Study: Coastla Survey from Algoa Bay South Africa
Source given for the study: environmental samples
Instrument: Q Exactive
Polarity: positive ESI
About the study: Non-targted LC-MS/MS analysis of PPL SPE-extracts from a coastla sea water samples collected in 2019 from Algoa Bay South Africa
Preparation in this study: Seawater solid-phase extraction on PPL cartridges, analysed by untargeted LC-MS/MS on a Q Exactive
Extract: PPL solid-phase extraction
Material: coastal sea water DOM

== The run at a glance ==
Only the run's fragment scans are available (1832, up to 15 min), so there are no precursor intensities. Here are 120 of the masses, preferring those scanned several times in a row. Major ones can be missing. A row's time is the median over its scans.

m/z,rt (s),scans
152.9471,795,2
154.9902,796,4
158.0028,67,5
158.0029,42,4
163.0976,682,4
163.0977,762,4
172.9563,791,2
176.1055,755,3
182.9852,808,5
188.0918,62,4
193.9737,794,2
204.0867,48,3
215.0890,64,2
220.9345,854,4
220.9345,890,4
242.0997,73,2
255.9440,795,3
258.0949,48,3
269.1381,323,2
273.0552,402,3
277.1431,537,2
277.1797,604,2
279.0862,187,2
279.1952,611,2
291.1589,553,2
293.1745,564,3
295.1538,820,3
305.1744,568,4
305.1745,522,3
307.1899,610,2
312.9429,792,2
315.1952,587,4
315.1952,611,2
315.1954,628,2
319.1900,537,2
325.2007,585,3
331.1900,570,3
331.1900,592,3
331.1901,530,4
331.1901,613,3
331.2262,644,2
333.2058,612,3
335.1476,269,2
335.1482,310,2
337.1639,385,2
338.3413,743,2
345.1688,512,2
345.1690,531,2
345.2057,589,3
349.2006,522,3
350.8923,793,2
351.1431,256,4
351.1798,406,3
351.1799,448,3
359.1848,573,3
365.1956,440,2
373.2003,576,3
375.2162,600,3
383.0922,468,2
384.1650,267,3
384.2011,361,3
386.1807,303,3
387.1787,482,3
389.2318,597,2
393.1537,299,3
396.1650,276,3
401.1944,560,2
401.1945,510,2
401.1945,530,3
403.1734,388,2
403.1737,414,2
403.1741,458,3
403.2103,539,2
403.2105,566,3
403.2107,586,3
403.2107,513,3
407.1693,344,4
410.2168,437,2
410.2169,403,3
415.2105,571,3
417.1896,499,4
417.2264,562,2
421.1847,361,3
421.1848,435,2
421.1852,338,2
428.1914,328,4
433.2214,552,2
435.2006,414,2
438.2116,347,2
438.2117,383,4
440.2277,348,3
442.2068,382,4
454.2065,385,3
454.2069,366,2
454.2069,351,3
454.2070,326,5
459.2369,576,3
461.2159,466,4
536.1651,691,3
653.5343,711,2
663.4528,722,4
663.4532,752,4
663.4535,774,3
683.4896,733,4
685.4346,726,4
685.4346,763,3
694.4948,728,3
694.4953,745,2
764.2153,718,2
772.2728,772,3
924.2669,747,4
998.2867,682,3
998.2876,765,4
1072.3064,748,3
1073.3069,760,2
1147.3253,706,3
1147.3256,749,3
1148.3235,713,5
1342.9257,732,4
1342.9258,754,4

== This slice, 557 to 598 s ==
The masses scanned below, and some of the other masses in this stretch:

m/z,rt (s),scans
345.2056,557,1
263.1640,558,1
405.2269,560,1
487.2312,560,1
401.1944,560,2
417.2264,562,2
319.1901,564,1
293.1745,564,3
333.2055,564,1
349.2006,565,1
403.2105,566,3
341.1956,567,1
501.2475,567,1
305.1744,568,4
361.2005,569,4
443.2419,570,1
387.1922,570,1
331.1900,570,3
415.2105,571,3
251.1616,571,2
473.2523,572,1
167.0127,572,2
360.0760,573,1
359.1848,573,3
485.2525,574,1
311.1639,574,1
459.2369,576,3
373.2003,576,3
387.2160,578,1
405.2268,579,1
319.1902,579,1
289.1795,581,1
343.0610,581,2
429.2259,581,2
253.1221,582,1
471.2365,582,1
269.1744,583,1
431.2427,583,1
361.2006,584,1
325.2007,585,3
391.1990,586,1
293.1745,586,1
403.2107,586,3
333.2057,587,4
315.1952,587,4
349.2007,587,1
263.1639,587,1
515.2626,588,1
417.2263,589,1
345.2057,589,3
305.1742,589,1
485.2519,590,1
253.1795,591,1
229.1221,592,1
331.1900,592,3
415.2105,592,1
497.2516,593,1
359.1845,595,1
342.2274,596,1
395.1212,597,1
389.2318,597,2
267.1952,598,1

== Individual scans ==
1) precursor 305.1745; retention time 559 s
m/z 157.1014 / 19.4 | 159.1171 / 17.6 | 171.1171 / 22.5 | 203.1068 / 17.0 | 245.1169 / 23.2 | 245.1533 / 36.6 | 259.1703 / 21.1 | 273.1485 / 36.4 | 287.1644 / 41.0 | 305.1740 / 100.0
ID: Fragment formulas: 287.1644 C18H23O3+, 245.1533 C16H21O2+, 245.1169 C15H17O3+. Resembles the [M+H]+ spectrum of parthenolide (C=C1C(=O)OC2C1CCC(C)=CCCC1(C)OC21, m/z 249.1485); the precursor differs by +C3H4O. That gives C18H24O4 ([M+H]+). The formula is firmer than the structure.

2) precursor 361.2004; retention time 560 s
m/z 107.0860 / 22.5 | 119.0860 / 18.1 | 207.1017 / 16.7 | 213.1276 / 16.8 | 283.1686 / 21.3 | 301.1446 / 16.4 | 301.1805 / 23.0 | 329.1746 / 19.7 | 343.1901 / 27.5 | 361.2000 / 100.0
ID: Assigned product ions: 343.1901 C21H27O4+, 301.1805 C19H25O3+, 107.0860 C8H11+. Composition C21H29O5+; not identified further. Confidence 0.99.

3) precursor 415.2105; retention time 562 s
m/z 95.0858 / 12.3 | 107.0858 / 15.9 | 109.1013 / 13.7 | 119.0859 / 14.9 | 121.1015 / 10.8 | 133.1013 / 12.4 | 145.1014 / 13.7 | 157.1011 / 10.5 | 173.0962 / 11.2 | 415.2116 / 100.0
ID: Tentative composition C24H31O6+. Confidence 0.85.

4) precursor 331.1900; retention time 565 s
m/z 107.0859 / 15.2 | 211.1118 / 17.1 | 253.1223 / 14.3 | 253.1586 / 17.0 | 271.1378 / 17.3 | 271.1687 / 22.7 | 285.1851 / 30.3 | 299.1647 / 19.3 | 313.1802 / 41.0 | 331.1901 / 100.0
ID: Peaks explained: 313.1802 C20H25O3+, 299.1647 C19H23O3+, 285.1851 C19H25O2+, 271.1687 C18H23O2+. Composition C20H27O4+; not identified further. Confidence 1.00.

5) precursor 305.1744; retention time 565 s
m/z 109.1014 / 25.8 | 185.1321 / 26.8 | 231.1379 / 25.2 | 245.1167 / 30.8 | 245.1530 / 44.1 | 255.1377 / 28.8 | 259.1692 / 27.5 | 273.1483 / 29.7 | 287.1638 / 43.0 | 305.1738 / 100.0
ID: Losses from the precursor: H2O to 287.1638, CH4O to 273.1483, CH2O2 to 259.1692, C2H4O2 to 245.1530. Assigned product ions: 287.1638 C18H23O3+, 273.1483 C17H21O3+, 255.1377 C17H19O2+, 245.1167 C15H17O3+. Composition C18H25O4+; not identified further. Confidence 1.00.

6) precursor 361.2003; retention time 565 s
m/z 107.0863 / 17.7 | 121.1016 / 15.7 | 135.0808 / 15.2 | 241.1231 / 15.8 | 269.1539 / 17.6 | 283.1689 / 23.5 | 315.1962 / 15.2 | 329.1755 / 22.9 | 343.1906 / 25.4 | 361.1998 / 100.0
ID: Fragments: 343.1906 C21H27O4+, 329.1755 C20H25O4+, 283.1689 C19H23O2+, 269.1539 C18H21O2+, 241.1231 C16H17O2+, 107.0863 C8H11+. Composition C21H29O5+; not identified further. Confidence 1.00.

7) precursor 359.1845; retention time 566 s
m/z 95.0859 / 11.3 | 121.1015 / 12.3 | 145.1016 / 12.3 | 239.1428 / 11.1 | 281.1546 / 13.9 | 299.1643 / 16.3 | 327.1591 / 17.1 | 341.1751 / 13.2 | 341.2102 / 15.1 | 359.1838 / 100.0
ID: Assigned ions: 341.1751 C21H25O4+, 327.1591 C20H23O4+, 299.1643 C19H23O3+, 281.1546 C19H21O2+. Composition C21H27O5+; not identified further. Confidence 0.99.

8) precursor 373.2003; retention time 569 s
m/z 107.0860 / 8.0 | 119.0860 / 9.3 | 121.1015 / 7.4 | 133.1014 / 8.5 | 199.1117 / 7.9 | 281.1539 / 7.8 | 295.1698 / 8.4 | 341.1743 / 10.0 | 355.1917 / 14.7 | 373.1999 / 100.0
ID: Assigned ions: 355.1917 C22H27O4+, 341.1743 C21H25O4+, 295.1698 C20H23O2+, 119.0860 C9H11+. Composition C22H29O5+; not identified further. Confidence 1.00.

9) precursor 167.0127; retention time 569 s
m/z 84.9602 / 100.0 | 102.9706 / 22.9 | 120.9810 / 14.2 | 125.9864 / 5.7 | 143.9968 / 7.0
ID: Reads as inorganic or metal-containing ion. Confidence 0.80.

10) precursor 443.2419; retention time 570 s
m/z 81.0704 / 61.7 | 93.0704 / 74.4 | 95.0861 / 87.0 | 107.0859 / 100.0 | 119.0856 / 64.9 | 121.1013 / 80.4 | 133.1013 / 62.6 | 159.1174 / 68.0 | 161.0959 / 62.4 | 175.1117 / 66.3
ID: Assigned ions: 107.0859 C8H11+, 95.0861 C7H11+. Composition C26H35O6+; not identified further. Confidence 0.99.

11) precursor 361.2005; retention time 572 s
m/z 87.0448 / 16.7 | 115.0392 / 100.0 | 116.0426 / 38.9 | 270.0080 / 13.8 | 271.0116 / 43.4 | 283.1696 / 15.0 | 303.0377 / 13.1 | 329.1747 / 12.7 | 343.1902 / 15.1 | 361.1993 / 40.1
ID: Fragments: 343.1902 C21H27O4+, 283.1696 C19H23O2+, 115.0392 C5H7O3+, 87.0448 C4H7O2+. Composition C21H29O5+; not identified further. Confidence 1.00.

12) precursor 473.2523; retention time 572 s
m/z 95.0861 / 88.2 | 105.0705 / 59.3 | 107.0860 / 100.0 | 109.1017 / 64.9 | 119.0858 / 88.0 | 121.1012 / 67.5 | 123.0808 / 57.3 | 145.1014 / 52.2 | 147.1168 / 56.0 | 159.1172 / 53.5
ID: Assigned product ions: 119.0858 C9H11+, 109.1017 C8H13+, 107.0860 C8H11+, 95.0861 C7H11+. Composition C27H37O7+; not identified further. Confidence 1.00.

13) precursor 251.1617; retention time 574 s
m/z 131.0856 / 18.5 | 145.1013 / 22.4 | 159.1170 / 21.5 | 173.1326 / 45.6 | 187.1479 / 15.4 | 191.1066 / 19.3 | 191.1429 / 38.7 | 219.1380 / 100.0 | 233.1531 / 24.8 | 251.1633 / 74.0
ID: Ion C13H24NaO3+, likely [M+Na]+ of C13H24O3; structure open. This ion alone may not settle the call. Confidence 0.89.

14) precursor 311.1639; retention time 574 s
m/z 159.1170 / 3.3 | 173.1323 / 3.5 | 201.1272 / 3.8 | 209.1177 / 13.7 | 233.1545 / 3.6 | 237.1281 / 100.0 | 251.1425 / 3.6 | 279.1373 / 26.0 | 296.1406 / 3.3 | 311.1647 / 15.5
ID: Assigned ions: 237.1281 C17H17O+, 209.1177 C12H17O3+. Composition C20H23O3+; not identified further. Confidence 1.00.

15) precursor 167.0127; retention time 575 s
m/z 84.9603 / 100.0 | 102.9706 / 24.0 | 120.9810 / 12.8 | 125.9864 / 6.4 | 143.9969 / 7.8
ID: Reads as inorganic or metal-containing ion. Confidence 0.80.

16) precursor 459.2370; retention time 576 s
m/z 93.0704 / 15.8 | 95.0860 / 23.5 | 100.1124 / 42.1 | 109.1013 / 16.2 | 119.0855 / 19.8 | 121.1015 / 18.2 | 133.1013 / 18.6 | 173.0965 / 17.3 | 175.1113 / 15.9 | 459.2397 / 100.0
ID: Assigned product ions: 173.0965 C12H13O+, 119.0855 C9H11+, 95.0860 C7H11+. Composition C26H35O7+; not identified further. Confidence 1.00.

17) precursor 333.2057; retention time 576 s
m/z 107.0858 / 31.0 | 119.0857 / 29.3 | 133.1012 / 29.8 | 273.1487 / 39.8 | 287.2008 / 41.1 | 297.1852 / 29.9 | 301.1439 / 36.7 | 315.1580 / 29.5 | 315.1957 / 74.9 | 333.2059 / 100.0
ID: Assigned product ions: 315.1957 C20H27O3+, 287.2008 C19H27O2+, 273.1487 C17H21O3+. Ion C20H29O4+, likely [M+H]+ of C20H28O4; structure open. Confidence 0.72.

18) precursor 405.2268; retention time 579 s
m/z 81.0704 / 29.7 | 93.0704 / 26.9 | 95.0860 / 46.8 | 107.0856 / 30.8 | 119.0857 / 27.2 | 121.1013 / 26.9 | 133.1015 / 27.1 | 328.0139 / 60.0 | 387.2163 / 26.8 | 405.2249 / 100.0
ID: Losses from the precursor: H2O to 387.2163. Low-mass fragments fit 119.0857 C9H11+, 107.0856 C8H11+, 95.0860 C7H11+, 93.0704 C7H9+, 81.0704 C6H9+.

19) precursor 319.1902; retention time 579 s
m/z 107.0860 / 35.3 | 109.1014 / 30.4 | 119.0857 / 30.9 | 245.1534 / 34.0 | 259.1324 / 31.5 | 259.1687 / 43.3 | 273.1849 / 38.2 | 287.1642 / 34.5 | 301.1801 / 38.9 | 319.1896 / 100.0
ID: Losses from the precursor: H2O to 301.1801, CH4O to 287.1642, CH2O2 to 273.1849, C2H4O2 to 259.1687. Composition C19H27O4+; not identified further. Confidence 1.00.

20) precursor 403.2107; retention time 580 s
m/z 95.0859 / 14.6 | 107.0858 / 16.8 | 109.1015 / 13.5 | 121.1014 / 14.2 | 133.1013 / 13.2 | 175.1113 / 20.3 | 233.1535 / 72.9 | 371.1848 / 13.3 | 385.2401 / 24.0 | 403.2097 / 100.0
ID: Losses from the precursor: CH4O to 371.1848. Low-mass fragments fit 109.1015 C8H13+, 107.0858 C8H11+, 95.0859 C7H11+.

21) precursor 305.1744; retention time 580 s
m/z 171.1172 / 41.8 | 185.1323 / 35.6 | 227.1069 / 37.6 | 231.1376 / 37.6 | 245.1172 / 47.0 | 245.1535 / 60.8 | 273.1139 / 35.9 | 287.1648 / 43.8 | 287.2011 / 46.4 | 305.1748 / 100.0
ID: Assigned product ions: 245.1535 C16H21O2+, 245.1172 C15H17O3+. Composition C18H25O4+; not identified further. Confidence 1.00.

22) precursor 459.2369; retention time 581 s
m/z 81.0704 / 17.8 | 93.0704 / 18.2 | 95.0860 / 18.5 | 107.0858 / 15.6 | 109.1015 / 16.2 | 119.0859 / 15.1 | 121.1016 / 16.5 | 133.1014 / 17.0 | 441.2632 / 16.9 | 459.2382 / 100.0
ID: Assigned ions: 95.0860 C7H11+, 93.0704 C7H9+. Composition C26H35O7+; not identified further. Confidence 0.97.
Structure candidates for C26H34O7 [M+H]+, most likely first:
  0.18 COC(=O)C12C(=O)C(C)(O)C(=O)C1(C)C(C)=CC1C3(C)CCC(=O)C(C)(C)C3C(=O)CC12C
  0.04 Asperterpene M, C=C1CC2C3(C)CCC(=O)C(C)(C)C3C(=O)CC2(C)C2(C(=O)OC)C(=O)C(C)OC(=O)C12C
  0.78 none of these

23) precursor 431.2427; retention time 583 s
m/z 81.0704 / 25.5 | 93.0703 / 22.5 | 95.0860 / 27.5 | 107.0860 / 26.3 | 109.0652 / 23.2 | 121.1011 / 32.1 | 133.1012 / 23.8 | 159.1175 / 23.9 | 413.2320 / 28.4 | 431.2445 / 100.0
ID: Assigned ions: 413.2320 C25H33O5+, 109.0652 C7H9O+, 107.0860 C8H11+, 95.0860 C7H11+, 93.0703 C7H9+, 81.0704 C6H9+. Composition C25H35O6+; not identified further. Confidence 0.99.
Structure candidates, most likely first:
  0.19 COC1(C)OC2C(C)=CCC3C(C(C)C)=CC(=O)OC3(C)CCC(C)=C3OC(=O)C1C32 as [M+H]+
  0.05 COC1=C(C(C)C)CCC=C(C)C2OC(C)(O)C3C(=O)OC(=C(C)CCC(C)OC1=O)C23 as [M+H-H2O]+
  0.76 none of these

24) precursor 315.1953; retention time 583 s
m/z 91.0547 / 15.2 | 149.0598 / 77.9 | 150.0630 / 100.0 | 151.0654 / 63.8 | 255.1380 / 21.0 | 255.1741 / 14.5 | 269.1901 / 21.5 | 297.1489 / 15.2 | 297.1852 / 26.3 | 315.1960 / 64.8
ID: Elutes with scan 17, and the two masses fit one molecule, C20H28O4, as [M+H]+ there and [M+H-H2O]+ here. The ion is then C20H27O3+.

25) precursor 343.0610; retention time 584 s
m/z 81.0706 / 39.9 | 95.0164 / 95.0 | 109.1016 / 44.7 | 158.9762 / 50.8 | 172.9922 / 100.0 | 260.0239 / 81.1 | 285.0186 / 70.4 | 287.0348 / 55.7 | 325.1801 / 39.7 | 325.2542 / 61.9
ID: Low-mass fragments fit 109.1016 C8H13+, 81.0706 C6H9+.

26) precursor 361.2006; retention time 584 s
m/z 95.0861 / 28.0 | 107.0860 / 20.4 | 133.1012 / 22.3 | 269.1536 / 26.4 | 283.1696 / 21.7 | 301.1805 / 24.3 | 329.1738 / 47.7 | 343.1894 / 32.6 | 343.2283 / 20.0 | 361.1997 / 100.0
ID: Losses from the precursor: C2H4O2 to 301.1805. Fragment formulas: 301.1805 C19H25O3+, 269.1536 C18H21O2+, 95.0861 C7H11+. Composition C21H29O5+; not identified further. Confidence 1.00.

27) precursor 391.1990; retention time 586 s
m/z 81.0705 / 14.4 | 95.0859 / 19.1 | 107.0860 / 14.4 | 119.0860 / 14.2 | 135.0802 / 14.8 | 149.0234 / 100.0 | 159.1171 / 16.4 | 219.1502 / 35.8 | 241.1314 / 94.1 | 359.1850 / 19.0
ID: Fragment formulas: 241.1314 C13H18N2NaO+, 149.0234 C8H5O3+. Methoxyfenozide, COc1cccc(C(=O)NN(C(=O)c2cc(C)cc(C)c2)C(C)(C)C)c1C or a close isomer (C22H28N2O3, [M+Na]+). Confidence 0.98.
Structure candidates for C22H28N2O3 [M+Na]+, most likely first:
  0.40 Methoxyfenozide, COc1cccc(C(=O)NN(C(=O)c2cc(C)cc(C)c2)C(C)(C)C)c1C
  0.60 none of these

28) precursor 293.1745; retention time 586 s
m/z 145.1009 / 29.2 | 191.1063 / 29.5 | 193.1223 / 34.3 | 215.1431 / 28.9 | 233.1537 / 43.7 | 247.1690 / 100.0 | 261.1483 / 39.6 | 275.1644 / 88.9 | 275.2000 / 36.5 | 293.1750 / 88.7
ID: Assigned ions: 275.1644 C17H23O3+, 247.1690 C16H23O2+, 233.1537 C15H21O2+, 215.1431 C15H19O+, 191.1063 C12H15O2+. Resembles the [M+H]+ spectrum of Damsin (C=C1C(=O)OC2C1CCC(C)C1CCC(=O)C12C, m/z 249.1485); the precursor differs by +C2H4O. Formula C17H24O4, [M+H]+. The scaffold is a hypothesis.

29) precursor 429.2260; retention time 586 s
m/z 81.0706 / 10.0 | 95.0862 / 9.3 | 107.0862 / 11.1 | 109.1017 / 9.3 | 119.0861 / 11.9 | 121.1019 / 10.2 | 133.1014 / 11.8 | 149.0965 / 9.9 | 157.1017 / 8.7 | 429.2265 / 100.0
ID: Fragment formulas: 119.0861 C9H11+, 107.0862 C8H11+. Tentative composition C25H33O6+. Confidence 0.81.

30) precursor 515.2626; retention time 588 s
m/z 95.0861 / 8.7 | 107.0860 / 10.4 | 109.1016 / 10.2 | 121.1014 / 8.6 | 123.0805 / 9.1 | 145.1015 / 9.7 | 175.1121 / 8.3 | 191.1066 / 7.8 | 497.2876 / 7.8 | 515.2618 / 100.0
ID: Tentative composition C27H40NaO8+. This ion alone may not settle the call. Confidence 0.67.

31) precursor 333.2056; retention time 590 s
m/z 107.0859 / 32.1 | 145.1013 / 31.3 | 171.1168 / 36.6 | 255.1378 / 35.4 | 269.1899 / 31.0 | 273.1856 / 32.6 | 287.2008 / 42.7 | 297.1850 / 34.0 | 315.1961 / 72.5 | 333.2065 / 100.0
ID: Peaks explained: 315.1961 C20H27O3+, 287.2008 C19H27O2+. Composition C20H29O4+; not identified further. Confidence 1.00.

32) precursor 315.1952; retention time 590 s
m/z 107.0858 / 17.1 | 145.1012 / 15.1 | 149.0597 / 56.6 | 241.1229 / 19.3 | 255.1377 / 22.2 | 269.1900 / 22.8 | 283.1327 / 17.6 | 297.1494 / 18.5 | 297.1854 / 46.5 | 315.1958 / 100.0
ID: This mass peaks at the same time as that of scan 17, and the two masses fit one molecule, C20H28O4, as [M+H]+ there and [M+H-H2O]+ here. That would make the ion C20H27O3+.

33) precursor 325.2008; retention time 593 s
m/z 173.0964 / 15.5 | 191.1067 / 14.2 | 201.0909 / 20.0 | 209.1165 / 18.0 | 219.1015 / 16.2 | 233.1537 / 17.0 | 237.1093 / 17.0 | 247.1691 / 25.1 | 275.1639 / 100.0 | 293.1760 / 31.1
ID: Losses from the precursor: CH4O to 293.1760. Assigned ions: 293.1760 C17H25O4+, 275.1639 C17H23O3+, 247.1691 C16H23O2+, 233.1537 C15H21O2+, 191.1067 C12H15O2+, 173.0964 C12H13O+. Ion C18H29O5+, likely [M+H]+ of C18H28O5; structure open. Confidence 0.89.

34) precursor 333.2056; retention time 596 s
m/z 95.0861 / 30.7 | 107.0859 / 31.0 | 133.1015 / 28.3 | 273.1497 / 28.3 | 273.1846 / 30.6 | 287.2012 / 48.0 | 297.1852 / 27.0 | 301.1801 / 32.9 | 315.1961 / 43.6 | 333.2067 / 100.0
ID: Composition C20H29O4+; not identified further. Confidence 1.00.

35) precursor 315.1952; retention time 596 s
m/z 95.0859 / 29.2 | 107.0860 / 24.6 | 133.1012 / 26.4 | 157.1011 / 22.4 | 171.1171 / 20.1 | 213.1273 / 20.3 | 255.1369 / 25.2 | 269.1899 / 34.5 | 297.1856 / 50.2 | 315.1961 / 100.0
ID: This mass peaks at the same time as that of scan 17, and together they fit one molecule, C20H28O4, as [M+H]+ there and [M+H-H2O]+ here. The ion is then C20H27O3+.

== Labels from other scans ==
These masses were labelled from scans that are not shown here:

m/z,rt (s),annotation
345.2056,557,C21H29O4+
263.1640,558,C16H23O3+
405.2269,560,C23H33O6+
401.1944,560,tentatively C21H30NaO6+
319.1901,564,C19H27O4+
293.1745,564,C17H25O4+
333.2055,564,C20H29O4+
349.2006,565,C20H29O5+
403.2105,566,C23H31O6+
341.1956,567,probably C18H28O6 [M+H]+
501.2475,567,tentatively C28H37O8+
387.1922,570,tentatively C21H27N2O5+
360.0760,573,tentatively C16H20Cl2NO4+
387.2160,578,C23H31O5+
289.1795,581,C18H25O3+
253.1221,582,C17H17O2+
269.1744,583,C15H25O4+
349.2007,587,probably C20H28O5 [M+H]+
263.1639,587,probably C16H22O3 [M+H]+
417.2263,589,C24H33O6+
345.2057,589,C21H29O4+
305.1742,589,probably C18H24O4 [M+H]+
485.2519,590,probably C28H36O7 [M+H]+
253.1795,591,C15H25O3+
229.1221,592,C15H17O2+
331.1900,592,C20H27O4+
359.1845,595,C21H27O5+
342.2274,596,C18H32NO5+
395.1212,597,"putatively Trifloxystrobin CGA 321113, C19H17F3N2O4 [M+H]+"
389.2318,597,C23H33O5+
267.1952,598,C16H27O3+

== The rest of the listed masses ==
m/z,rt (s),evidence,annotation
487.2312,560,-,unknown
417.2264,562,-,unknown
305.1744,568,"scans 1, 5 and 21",probably C18H24O4 [M+H]+
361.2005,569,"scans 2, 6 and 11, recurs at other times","C21H29O5+ (perhaps background, or a peak's tail)"
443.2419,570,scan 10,C26H35O6+
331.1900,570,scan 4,C20H27O4+
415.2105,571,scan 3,tentatively C24H31O6+
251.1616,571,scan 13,probably C13H24O3 [M+Na]+
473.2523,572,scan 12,C27H37O7+
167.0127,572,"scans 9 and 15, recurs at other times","probably an inorganic or metal-containing ion (perhaps background, or a peak's tail)"
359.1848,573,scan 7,C21H27O5+
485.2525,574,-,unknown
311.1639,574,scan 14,C20H23O3+
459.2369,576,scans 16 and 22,C26H35O7+
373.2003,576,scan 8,C22H29O5+
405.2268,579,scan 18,unknown
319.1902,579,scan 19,C19H27O4+
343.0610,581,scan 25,unknown
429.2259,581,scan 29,tentatively C25H33O6+
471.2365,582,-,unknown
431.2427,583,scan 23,C25H35O6+
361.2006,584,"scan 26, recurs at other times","C21H29O5+ (perhaps background, or a peak's tail)"
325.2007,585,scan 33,probably C18H28O5 [M+H]+
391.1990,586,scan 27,"Methoxyfenozide or an isomer, C22H28N2O3 [M+Na]+"
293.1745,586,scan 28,probably C17H24O4 [M+H]+
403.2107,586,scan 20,unknown
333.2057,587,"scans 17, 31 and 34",probably C20H28O4 [M+H]+
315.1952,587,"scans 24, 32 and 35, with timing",probably [M+H-H2O]+ of the molecule that gives 333.2057 (C20H28O4)
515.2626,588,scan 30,tentatively C27H40NaO8+
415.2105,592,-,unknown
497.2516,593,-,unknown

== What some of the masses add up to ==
- At 587 s, 2 masses probably come from one molecule, C20H28O4: 333.2057 [M+H]+ and 315.1952 [M+H-H2O]+.